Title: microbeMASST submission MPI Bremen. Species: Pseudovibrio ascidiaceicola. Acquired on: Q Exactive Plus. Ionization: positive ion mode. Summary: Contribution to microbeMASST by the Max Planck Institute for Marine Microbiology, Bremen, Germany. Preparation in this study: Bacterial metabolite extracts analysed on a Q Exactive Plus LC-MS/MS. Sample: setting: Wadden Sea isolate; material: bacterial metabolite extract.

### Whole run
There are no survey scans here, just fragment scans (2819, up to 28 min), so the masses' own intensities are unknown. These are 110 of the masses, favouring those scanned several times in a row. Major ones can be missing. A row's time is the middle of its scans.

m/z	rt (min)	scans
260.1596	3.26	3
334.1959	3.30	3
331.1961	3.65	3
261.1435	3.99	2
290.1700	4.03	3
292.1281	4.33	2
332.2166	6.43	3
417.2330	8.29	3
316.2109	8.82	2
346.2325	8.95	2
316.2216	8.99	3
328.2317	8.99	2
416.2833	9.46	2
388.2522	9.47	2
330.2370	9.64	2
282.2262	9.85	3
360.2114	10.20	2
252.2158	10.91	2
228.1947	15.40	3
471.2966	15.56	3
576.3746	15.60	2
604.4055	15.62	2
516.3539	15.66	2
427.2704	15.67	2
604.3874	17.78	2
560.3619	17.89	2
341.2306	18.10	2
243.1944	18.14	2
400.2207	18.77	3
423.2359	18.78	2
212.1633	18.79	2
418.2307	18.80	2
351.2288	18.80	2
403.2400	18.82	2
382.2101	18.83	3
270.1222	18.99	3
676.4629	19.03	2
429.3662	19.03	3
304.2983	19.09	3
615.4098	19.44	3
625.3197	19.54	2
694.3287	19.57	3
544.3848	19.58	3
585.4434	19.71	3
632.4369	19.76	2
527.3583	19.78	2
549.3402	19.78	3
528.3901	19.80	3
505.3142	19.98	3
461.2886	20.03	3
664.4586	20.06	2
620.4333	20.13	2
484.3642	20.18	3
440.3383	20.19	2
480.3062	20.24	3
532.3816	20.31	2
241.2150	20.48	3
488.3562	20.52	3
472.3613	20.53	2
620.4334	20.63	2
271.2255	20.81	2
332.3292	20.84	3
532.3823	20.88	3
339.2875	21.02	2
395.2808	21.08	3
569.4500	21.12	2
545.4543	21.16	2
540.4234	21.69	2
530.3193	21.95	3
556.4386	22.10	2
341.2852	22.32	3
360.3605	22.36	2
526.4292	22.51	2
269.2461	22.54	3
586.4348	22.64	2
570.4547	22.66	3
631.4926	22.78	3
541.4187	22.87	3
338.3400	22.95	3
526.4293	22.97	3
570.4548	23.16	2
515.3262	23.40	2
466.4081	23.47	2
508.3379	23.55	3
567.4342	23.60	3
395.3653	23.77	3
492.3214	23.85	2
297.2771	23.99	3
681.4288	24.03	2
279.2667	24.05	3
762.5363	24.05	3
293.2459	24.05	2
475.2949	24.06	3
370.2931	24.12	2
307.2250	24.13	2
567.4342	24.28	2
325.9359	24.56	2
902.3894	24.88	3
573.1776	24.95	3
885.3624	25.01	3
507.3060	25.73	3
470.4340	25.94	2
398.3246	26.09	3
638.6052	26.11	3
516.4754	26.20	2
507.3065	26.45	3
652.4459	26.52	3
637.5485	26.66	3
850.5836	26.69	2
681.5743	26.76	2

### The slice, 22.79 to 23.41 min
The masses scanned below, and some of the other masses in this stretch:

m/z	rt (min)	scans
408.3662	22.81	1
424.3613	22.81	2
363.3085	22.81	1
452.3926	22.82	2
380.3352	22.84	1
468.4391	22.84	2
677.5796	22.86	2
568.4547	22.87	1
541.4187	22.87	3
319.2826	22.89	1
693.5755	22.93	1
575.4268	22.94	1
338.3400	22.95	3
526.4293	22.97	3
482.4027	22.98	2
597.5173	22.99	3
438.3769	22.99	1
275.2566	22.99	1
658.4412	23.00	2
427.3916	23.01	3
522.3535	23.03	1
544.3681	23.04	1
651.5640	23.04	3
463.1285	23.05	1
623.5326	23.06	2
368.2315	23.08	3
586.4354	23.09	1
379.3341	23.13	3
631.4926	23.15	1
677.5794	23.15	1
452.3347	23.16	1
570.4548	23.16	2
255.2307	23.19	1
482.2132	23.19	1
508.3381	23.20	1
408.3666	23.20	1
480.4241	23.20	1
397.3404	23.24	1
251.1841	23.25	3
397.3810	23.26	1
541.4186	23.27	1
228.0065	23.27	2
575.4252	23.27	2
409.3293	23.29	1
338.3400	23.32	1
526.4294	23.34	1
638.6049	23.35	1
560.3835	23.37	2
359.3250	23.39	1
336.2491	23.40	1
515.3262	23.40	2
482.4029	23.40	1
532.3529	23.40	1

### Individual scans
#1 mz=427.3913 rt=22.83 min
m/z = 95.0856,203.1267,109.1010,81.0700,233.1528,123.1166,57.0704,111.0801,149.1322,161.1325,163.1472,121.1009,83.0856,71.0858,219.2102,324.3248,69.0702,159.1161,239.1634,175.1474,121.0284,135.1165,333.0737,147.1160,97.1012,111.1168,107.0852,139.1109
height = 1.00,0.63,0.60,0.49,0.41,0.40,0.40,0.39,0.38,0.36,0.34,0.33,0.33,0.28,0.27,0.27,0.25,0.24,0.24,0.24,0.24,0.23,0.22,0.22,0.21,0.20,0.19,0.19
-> Composition C30H51O+; not identified further.
Peaks:
57.0704: C4H9+
69.0702: C5H9+
71.0858: C5H11+
81.0700: C6H9+
83.0856: C6H11+
95.0856: C7H11+
97.1012: C7H13+
107.0852: C8H11+
109.1010: C8H13+
111.0801: C7H11O+
111.1168: C8H15+
121.1009: C9H13+
123.1166: C9H15+
135.1165: C10H15+
139.1109: C9H15O+
147.1160: C11H15+
149.1322: C11H17+
159.1161: C12H15+
161.1325: C12H17+
163.1472: C12H19+
175.1474: C13H19+
219.2102: C16H27+

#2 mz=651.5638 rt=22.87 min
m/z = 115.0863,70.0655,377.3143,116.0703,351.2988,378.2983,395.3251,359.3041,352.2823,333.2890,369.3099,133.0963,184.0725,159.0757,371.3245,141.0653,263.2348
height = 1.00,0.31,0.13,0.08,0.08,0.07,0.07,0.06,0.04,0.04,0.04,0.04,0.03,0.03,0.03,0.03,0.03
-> Likely formula C39H74N2O5 ([M+H]+, ion C39H75N2O5+).
Possible structures for C39H74N2O5 [M+H]+ (probability):
CCCCCCC=CCCCCCCCC(CC(=O)NC(CCCN)C(=O)O)OC(=O)CCCCCCCCCCCCCCC (in silico) 13%
CCCCCCCCC=CC(CCCCCCC(=O)NC(CCCN)C(=O)O)OC(=O)CCCCCCCCCCCCCCC 6%
none of these 81%
Peaks:
70.0655: C4H8N+
115.0863: C5H11N2O+
116.0703: C5H10NO2+
351.2988: C21H39N2O2+
377.3143: C23H41N2O2+
378.2983: C23H40NO3+
395.3251: C23H43N2O3+

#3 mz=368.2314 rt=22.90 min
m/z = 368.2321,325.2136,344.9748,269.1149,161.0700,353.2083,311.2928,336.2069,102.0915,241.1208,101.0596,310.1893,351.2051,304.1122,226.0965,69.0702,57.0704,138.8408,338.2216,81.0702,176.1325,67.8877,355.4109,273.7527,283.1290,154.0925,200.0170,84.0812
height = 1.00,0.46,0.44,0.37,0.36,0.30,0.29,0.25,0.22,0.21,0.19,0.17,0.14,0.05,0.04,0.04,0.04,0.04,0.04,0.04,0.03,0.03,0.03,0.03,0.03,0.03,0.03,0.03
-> Neutral losses: NH3 to 351.2051, CH4O to 336.2069. By mass alone: 102.0915 C5H12NO+, 101.0596 C5H9O2+, 84.0812 C5H10N+, 81.0702 C6H9+, 69.0702 C5H9+, 57.0704 C4H9+. No formula scored well. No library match.

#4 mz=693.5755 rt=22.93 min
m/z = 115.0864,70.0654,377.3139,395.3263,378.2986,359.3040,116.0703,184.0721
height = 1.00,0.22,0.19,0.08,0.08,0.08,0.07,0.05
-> Likely formula C41H76N2O6 ([M+H]+, ion C41H77N2O6+).
Peaks:
70.0654: C4H8N+
115.0864: C5H11N2O+
116.0703: C5H10NO2+
359.3040: C23H39N2O+
377.3139: C23H41N2O2+
378.2986: C23H40NO3+
395.3263: C23H43N2O3+

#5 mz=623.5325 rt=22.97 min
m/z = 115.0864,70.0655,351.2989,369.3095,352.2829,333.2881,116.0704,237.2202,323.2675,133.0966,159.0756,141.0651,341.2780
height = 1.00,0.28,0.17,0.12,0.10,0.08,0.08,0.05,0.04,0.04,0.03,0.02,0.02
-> Likely formula C37H70N2O5 ([M+H]+, ion C37H71N2O5+).
Possible structures for C37H70N2O5 [M+H]+ (probability):
CCCCCCC=CCCCCCCCC(=O)OC(CCCCCCCCCCCCC)CC(=O)NC(CCCN)C(=O)O (in silico) 12%
CCCCCCC=CCCCCCCCC(=O)OC(CCCCCCCC)CCCCCCC(=O)NC(CCCN)C(=O)O 10%
CCCCCCC=CCCCCCCCC(=O)OC(CCCCCCC)CCCCCCCC(=O)NC(CCCN)C(=O)O (in silico) 3%
none of these 75%
Peaks:
70.0655: C4H8N+
115.0864: C5H11N2O+
116.0704: C5H10NO2+
237.2202: C16H29O+
333.2881: C21H37N2O+
351.2989: C21H39N2O2+
352.2829: C21H38NO3+
369.3095: C21H41N2O3+

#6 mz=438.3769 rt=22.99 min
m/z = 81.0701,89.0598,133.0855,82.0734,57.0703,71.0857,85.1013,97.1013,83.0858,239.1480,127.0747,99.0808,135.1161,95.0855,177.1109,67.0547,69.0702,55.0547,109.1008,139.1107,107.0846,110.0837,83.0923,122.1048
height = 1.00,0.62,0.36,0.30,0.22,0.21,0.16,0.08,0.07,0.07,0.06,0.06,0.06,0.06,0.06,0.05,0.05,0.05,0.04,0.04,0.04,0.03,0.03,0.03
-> Ion formula probably C23H52NO6+.
Possible structures for C23H48O6 [M+NH4]+ (probability):
2-[2-[2-[2-(2-tridecoxyethoxy)ethoxy]ethoxy]ethoxy]ethanol, CCCCCCCCCCCCCOCCOCCOCCOCCOCCO 35%
none of these 65%
Peaks:
55.0547: C4H7+
57.0703: C4H9+
67.0547: C5H7+
69.0702: C5H9+
71.0857: C5H11+
81.0701: C6H9+
83.0858: C6H11+
85.1013: C6H13+
95.0855: C7H11+
97.1013: C7H13+
99.0808: C6H11O+
109.1008: C8H13+
127.0747: C7H11O2+
135.1161: C10H15+
139.1107: C9H15O+
239.1480: C10H23O6+

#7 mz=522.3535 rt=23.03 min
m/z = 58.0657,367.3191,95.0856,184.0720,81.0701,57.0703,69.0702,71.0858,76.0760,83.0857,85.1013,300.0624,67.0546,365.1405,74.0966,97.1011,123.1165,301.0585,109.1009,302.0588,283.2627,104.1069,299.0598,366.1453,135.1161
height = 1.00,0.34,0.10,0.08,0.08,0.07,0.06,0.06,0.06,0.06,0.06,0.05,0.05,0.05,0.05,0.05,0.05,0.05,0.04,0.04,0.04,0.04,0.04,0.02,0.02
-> Ion formula probably C26H53NO7P+.
Peaks:
57.0703: C4H9+
58.0657: C3H8N+
67.0546: C5H7+
69.0702: C5H9+
71.0858: C5H11+
74.0966: C4H12N+
76.0760: C3H10NO+
81.0701: C6H9+
83.0857: C6H11+
85.1013: C6H13+
95.0856: C7H11+
97.1011: C7H13+
104.1069: C5H14NO+
109.1009: C8H13+
123.1165: C9H15+
184.0720: C5H15NO4P+
283.2627: C18H35O2+
367.3191: C23H43O3+

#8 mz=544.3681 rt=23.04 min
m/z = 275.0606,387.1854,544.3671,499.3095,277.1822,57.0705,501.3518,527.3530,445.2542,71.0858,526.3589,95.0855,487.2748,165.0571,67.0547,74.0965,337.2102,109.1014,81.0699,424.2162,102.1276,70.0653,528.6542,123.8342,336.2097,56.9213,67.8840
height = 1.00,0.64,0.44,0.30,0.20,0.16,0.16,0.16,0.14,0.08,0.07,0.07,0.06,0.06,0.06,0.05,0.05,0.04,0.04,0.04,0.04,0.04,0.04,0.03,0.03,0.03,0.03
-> By mass alone: 95.0855 C7H11+, 74.0965 C4H12N+, 71.0858 C5H11+, 67.0547 C5H7+. No formula scored well. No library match.

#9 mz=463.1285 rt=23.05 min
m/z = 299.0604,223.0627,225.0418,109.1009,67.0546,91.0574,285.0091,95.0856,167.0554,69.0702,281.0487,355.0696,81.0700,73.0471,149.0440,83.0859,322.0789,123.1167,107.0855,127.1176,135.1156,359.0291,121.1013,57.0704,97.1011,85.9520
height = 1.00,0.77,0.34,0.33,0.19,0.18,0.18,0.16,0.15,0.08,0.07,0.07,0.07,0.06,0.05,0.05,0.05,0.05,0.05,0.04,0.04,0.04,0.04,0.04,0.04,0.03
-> Likely siloxane background ion.

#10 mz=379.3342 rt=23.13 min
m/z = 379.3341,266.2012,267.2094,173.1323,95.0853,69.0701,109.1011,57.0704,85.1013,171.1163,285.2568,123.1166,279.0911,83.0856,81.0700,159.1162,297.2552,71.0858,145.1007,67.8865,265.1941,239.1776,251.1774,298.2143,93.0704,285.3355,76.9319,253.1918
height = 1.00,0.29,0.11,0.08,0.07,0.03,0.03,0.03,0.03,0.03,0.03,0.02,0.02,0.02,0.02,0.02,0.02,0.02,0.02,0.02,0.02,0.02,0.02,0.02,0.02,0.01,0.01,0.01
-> Ion formula probably C28H43+. Class: Steroids and steroid derivatives.
Peaks:
57.0704: C4H9+
69.0701: C5H9+
71.0858: C5H11+
81.0700: C6H9+
83.0856: C6H11+
85.1013: C6H13+
93.0704: C7H9+
95.0853: C7H11+
109.1011: C8H13+
123.1166: C9H15+
145.1007: C11H13+
159.1162: C12H15+
171.1163: C13H15+
173.1323: C13H17+
265.1941: C20H25+
267.2094: C20H27+
285.2568: C21H33+ (C7H10 lost)
379.3341: C28H43+ (precursor)

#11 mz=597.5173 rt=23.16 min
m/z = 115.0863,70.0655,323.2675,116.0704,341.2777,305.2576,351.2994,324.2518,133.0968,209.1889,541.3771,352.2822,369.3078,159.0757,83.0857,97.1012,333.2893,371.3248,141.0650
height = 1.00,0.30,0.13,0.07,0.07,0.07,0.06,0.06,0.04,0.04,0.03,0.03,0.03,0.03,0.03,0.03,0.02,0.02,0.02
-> Likely formula C35H68N2O5 ([M+H]+, ion C35H69N2O5+).
Possible structures for C35H68N2O5 [M+H]+ (probability):
CCCCCCCCCCCCCCCC(=O)OC(CCCCCCCCCCC)CC(=O)NC(CCCN)C(=O)O (in silico) 17%
CCCCCCCCCCCCCCCC(=O)OC(CCCCCC)CCCCCCC(=O)NC(CCCN)C(=O)O 13%
none of these 70%
Peaks:
70.0655: C4H8N+
115.0863: C5H11N2O+
116.0704: C5H10NO2+
305.2576: C19H33N2O+
323.2675: C19H35N2O2+
324.2518: C19H34NO3+
351.2994: C21H39N2O2+

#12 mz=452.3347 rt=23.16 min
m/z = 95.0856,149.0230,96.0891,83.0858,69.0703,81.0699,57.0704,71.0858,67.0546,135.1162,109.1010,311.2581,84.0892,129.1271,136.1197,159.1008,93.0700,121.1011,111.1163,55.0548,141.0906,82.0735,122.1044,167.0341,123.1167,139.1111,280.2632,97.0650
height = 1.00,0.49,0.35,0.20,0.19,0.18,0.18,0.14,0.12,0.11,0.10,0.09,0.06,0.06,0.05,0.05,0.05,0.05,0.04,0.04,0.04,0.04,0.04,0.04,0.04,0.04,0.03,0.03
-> Ion formula probably C26H46NO5+.
Peaks:
55.0548: C4H7+
57.0704: C4H9+
67.0546: C5H7+
69.0703: C5H9+
71.0858: C5H11+
81.0699: C6H9+
83.0858: C6H11+
93.0700: C7H9+
95.0856: C7H11+
109.1010: C8H13+
111.1163: C8H15+
121.1011: C9H13+
129.1271: C8H17O+
135.1162: C10H15+
141.0906: C8H13O2+
149.0230: C8H5O3+
159.1008: C8H15O3+
311.2581: C19H35O3+

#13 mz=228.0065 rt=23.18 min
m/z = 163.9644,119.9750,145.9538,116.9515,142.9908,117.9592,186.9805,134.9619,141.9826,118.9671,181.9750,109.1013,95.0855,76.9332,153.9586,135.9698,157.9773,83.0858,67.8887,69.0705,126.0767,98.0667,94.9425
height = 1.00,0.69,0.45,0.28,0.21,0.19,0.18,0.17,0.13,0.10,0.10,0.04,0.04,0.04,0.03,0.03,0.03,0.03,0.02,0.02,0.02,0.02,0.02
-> Likely inorganic or metal-containing ion.

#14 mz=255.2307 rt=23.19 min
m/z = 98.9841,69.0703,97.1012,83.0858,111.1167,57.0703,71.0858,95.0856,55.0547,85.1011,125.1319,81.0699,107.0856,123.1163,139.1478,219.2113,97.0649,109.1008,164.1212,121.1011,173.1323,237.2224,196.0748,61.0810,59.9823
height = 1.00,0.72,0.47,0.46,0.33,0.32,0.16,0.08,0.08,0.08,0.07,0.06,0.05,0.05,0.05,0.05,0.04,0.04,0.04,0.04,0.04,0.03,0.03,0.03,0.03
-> Composition C16H31O2+; not identified further. Class: Fatty Acyls.
Peaks:
55.0547: C4H7+
57.0703: C4H9+
69.0703: C5H9+
71.0858: C5H11+
81.0699: C6H9+
83.0858: C6H11+
85.1011: C6H13+
95.0856: C7H11+
97.0649: C6H9O+
97.1012: C7H13+
107.0856: C8H11+
109.1008: C8H13+
111.1167: C8H15+
123.1163: C9H15+
125.1319: C9H17+
139.1478: C10H19+
219.2113: C16H27+ (2 H2O lost)

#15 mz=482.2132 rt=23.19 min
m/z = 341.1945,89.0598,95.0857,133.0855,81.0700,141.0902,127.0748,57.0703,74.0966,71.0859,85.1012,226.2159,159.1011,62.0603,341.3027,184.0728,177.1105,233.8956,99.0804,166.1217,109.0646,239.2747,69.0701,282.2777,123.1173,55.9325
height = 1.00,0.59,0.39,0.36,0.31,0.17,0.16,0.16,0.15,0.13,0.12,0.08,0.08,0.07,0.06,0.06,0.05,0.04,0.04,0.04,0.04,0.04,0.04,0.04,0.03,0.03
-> Neutral losses: C2H8NO4P to 341.1945. By mass alone: 159.1011 C8H15O3+, 133.0855 C6H13O3+, 127.0748 C7H11O2+, 95.0857 C7H11+, 89.0598 C4H9O2+, 85.1012 C6H13+, 81.0700 C6H9+, 74.0966 C4H12N+, 71.0859 C5H11+, 62.0603 C2H8NO+, 57.0703 C4H9+. Often a marker: 133.0855 (polyethylene glycol unit), 89.0598 (polyethylene glycol unit); isomers are possible. Formula candidates: C27H32NO7+, score 0.09. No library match.

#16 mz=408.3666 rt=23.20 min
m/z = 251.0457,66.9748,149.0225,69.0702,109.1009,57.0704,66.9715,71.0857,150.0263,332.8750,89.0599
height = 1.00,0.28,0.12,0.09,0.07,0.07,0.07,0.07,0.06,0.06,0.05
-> By mass alone: 109.1009 C8H13+, 89.0599 C4H9O2+, 71.0857 C5H11+, 69.0702 C5H9+. No formula scored well. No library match.

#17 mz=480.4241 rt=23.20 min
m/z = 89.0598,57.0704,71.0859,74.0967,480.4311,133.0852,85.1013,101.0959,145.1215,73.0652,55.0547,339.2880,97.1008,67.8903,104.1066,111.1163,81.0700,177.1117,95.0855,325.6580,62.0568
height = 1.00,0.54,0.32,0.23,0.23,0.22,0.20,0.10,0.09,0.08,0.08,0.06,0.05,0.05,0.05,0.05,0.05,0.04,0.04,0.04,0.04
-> Composition C26H58NO6+; not identified further. Class: Organooxygen compounds.
Peaks:
55.0547: C4H7+
57.0704: C4H9+
71.0859: C5H11+
73.0652: C4H9O+
81.0700: C6H9+
85.1013: C6H13+
95.0855: C7H11+
97.1008: C7H13+
101.0959: C6H13O+
111.1163: C8H15+
145.1215: C8H17O2+

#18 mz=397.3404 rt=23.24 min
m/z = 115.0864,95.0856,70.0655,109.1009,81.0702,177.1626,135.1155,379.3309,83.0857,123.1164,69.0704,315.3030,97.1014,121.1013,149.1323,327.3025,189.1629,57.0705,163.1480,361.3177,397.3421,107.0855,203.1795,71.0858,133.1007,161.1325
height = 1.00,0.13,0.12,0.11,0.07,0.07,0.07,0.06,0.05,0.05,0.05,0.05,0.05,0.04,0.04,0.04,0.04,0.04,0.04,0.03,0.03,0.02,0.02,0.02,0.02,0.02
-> Likely formula C23H44N2O3 ([M+H]+, ion C23H45N2O3+). Class: Carboxylic acids and derivatives.
Peaks:
57.0705: C4H9+
69.0704: C5H9+
70.0655: C4H8N+
81.0702: C6H9+
83.0857: C6H11+
95.0856: C7H11+
97.1014: C7H13+
109.1009: C8H13+
115.0864: C5H11N2O+
121.1013: C9H13+
123.1164: C9H15+
149.1323: C11H17+
177.1626: C13H21+
189.1629: C14H21+
379.3309: C23H43N2O2+ (H2O lost)
397.3421: C23H45N2O3+ (precursor)

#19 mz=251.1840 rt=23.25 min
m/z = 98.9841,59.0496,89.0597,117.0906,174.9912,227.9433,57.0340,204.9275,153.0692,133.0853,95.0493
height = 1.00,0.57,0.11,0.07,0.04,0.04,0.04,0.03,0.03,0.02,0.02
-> Composition C12H27O5+; not identified further.

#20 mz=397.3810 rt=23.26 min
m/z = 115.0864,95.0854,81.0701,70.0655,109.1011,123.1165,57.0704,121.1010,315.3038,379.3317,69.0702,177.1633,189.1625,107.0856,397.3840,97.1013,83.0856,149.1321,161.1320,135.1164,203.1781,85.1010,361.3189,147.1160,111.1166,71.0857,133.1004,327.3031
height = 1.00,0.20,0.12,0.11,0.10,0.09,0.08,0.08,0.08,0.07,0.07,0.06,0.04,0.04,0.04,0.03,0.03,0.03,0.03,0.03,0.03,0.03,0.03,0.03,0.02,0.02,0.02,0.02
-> By mass alone: 123.1165 C9H15+, 121.1010 C9H13+, 115.0864 C5H11N2O+, 109.1011 C8H13+, 95.0854 C7H11+, 81.0701 C6H9+, 70.0655 C4H8N+, 69.0702 C5H9+. No formula scored well. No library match.

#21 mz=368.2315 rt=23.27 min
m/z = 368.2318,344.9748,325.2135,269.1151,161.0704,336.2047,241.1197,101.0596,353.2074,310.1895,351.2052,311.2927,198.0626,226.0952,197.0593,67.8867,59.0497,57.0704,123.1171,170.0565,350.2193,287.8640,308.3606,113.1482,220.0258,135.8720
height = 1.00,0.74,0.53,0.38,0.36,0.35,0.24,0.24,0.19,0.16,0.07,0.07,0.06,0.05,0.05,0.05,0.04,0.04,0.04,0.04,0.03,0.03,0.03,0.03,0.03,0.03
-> By mass alone: 123.1171 C9H15+, 101.0596 C5H9O2+. No formula scored well. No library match.

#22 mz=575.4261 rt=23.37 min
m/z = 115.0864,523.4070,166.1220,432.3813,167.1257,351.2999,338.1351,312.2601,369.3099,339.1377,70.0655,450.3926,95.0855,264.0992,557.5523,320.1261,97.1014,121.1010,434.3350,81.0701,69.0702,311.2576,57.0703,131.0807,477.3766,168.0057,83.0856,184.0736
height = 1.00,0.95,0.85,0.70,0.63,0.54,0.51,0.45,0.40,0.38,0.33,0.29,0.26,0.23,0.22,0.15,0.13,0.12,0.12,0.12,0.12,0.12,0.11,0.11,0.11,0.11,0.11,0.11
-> By mass alone: 166.1220 C10H16NO+, 131.0807 C5H11N2O2+, 121.1010 C9H13+, 115.0864 C5H11N2O+, 97.1014 C7H13+, 95.0855 C7H11+, 83.0856 C6H11+, 81.0701 C6H9+, 70.0655 C4H8N+, 69.0702 C5H9+, 57.0703 C4H9+. Often a marker: 70.0655 (proline immonium); isomers are possible. No formula scored well. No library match.

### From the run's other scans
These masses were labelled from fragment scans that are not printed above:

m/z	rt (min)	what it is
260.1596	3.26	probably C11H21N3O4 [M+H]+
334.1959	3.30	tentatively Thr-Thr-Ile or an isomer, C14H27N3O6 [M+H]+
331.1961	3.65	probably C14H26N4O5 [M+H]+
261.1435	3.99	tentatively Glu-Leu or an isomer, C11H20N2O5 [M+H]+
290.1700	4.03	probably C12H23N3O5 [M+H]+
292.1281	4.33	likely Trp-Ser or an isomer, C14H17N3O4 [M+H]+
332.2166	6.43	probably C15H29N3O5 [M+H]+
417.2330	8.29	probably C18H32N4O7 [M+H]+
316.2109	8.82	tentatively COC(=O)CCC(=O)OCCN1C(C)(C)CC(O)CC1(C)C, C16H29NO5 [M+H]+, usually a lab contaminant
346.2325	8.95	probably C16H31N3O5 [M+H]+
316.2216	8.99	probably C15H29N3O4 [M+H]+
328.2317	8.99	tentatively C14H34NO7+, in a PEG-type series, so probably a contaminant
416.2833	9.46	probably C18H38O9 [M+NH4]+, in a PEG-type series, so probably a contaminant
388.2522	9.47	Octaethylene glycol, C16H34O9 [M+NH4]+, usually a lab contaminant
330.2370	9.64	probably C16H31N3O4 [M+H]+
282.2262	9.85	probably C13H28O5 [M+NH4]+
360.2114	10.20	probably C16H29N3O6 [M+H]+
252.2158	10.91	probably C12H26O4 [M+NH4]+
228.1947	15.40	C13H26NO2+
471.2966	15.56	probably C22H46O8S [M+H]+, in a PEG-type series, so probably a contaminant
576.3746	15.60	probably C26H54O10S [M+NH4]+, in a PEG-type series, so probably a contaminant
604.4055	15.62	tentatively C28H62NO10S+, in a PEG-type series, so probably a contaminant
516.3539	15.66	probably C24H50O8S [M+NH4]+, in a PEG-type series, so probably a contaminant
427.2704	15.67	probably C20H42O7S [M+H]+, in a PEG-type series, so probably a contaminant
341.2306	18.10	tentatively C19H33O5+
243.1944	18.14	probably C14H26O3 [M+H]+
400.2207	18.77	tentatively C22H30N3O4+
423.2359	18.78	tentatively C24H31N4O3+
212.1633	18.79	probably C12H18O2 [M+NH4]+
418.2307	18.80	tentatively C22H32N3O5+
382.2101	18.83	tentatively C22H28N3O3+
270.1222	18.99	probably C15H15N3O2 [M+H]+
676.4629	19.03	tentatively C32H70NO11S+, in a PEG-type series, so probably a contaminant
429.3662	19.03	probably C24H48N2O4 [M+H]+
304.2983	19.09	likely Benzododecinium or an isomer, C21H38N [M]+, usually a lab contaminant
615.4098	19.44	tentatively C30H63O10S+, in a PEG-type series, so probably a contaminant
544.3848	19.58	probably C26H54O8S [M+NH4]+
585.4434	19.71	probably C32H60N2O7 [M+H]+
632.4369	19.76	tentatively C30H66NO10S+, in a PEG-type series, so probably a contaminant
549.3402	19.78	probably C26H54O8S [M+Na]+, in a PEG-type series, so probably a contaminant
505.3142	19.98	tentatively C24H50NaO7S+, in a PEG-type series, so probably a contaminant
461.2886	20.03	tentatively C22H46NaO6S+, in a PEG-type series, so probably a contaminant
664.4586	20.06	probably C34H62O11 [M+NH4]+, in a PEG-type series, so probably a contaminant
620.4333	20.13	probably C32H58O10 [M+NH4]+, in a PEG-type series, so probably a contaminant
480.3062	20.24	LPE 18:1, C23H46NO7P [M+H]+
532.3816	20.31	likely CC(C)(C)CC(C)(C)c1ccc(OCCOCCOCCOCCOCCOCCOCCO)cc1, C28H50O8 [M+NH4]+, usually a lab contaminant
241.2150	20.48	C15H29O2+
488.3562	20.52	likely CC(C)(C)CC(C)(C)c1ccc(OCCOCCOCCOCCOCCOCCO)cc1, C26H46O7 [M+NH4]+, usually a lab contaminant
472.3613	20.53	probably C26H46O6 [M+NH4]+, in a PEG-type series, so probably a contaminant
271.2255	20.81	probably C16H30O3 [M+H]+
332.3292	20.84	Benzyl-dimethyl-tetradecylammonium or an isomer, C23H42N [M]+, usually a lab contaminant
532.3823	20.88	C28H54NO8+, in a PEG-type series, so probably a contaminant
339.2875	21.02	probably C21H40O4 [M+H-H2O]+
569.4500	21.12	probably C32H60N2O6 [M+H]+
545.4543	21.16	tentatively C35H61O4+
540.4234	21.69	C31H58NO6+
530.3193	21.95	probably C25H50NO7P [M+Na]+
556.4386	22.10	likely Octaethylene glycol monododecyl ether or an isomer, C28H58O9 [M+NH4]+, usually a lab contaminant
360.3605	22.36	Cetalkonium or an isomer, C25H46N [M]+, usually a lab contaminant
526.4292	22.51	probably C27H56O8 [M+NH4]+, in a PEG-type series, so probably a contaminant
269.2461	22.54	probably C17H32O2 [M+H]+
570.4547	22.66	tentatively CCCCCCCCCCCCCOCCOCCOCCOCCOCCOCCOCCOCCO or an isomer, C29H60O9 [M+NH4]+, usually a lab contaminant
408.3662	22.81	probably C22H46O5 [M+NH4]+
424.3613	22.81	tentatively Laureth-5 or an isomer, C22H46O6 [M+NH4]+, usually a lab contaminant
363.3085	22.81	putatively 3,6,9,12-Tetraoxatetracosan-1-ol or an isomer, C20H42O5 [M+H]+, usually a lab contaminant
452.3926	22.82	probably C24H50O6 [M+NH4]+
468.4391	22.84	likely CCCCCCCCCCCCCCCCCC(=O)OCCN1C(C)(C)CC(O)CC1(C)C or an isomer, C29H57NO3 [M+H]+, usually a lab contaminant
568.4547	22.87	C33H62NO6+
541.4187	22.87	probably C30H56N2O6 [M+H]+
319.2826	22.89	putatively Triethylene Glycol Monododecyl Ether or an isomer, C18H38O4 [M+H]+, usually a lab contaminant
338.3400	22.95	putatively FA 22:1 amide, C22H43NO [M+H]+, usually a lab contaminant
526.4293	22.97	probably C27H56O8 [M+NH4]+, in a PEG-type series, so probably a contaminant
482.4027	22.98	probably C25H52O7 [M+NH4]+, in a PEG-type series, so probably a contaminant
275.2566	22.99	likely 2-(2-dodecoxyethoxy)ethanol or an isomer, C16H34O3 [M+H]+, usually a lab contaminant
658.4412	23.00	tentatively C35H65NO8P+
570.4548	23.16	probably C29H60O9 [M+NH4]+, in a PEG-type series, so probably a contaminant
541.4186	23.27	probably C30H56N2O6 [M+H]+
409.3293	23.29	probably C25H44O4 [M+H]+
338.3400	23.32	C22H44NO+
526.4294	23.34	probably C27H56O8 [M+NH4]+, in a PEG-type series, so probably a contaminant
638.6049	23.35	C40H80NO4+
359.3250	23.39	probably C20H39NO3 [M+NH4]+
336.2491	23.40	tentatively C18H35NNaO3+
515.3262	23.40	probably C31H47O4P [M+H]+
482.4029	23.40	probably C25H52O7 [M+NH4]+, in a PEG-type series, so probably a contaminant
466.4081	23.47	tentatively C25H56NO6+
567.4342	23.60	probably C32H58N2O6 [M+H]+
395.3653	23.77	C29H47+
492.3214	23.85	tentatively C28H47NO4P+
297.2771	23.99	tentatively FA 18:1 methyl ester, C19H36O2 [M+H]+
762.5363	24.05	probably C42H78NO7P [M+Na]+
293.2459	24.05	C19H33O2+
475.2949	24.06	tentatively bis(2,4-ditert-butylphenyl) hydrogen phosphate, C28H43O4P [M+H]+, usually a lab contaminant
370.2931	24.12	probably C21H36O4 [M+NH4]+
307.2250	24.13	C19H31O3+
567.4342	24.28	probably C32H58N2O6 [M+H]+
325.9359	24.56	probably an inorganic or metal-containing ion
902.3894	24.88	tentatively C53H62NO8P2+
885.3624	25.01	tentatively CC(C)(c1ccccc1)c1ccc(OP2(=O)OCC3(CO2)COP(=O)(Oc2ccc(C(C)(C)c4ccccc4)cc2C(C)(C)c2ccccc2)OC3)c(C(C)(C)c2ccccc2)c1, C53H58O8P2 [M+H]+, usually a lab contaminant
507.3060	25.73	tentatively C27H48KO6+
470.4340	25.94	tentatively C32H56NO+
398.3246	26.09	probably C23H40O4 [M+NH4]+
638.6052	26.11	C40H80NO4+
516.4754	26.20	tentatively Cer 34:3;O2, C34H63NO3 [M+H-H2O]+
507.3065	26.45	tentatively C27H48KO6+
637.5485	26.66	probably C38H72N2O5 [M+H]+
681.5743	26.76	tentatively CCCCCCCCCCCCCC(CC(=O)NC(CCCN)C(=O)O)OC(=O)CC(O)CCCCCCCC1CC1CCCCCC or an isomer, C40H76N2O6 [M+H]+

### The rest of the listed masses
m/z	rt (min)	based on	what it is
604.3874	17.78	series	likely an ethoxylated polymer, in a series 44.026 Da apart in neutral mass
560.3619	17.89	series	likely an ethoxylated polymer, in a series 44.026 Da apart in neutral mass
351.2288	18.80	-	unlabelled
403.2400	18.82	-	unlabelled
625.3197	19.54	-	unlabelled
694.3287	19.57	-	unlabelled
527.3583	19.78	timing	probably [M+H]+ of the molecule that gives 549.3402 (C26H54O8S), in a PEG-type series, so probably a contaminant
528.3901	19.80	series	likely an ethoxylated polymer, in a series 44.026 Da apart in neutral mass
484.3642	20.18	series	likely an ethoxylated polymer, in a series 44.026 Da apart in neutral mass
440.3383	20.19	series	likely an ethoxylated polymer, in a series 44.026 Da apart in neutral mass
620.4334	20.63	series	likely an ethoxylated polymer, in a series 44.026 Da apart in neutral mass
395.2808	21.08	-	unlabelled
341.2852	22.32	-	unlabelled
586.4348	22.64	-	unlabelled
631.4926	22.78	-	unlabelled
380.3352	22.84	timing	probably [M+NH4]+ of the molecule that gives 363.3085 (putatively 3,6,9,12-Tetraoxatetracosan-1-ol or an isomer), usually a lab contaminant
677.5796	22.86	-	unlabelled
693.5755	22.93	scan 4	probably C41H76N2O6 [M+H]+
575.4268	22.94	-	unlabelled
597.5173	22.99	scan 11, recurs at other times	probably C35H68N2O5 [M+H]+ (perhaps background, or a peak's tail)
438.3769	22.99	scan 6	tentatively C23H52NO6+, in a PEG-type series, so probably a contaminant
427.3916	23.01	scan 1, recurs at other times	C30H51O+ (perhaps background, or a peak's tail)
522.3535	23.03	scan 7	tentatively C26H53NO7P+
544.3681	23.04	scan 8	unlabelled
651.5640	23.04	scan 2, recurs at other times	probably C39H74N2O5 [M+H]+ (perhaps background, or a peak's tail)
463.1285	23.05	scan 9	probably a siloxane background ion
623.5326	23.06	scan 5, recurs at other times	probably C37H70N2O5 [M+H]+ (perhaps background, or a peak's tail)
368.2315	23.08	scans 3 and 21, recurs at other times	unlabelled (perhaps background, or a peak's tail)
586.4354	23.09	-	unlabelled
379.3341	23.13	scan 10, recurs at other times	tentatively C28H43+ (perhaps background, or a peak's tail)
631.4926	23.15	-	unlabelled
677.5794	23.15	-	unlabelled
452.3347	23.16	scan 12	tentatively C26H46NO5+
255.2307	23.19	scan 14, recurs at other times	C16H31O2+ (perhaps background, or a peak's tail)
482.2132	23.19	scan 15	unlabelled
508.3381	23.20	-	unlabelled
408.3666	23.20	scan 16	unlabelled
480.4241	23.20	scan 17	C26H58NO6+
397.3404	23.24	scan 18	probably C23H44N2O3 [M+H]+
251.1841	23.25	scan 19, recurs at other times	probably C12H27O5+ (perhaps background, or a peak's tail)
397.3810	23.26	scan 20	unlabelled
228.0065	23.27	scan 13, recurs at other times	probably an inorganic or metal-containing ion (perhaps background, or a peak's tail)
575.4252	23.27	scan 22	unlabelled
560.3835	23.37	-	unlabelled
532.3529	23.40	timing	probably [M+NH4]+ of the molecule that gives 515.3262 (C31H47O4P)
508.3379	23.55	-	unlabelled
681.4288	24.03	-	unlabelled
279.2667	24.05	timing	probably [M+H-H2O]+ of the molecule that gives 297.2771 (tentatively FA 18:1 methyl ester)
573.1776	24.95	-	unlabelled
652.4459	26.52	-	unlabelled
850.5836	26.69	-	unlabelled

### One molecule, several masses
- At 19.78 min, 2 masses probably come from one molecule, C26H54O8S, in a PEG-type series, so probably a contaminant: 549.3402 [M+Na]+ and 527.3583 [M+H]+.
- At 22.81 min, 2 masses probably come from one molecule, putatively 3,6,9,12-Tetraoxatetracosan-1-ol or an isomer (C20H42O5), usually a lab contaminant: 363.3085 [M+H]+ and 380.3352 [M+NH4]+.
- At 23.40 min, 2 masses probably come from one molecule, C31H47O4P: 515.3262 [M+H]+ and 532.3529 [M+NH4]+.
- At 23.99 min, 2 masses probably come from one molecule, tentatively FA 18:1 methyl ester (C19H36O2): 297.2771 [M+H]+ and 279.2667 [M+H-H2O]+.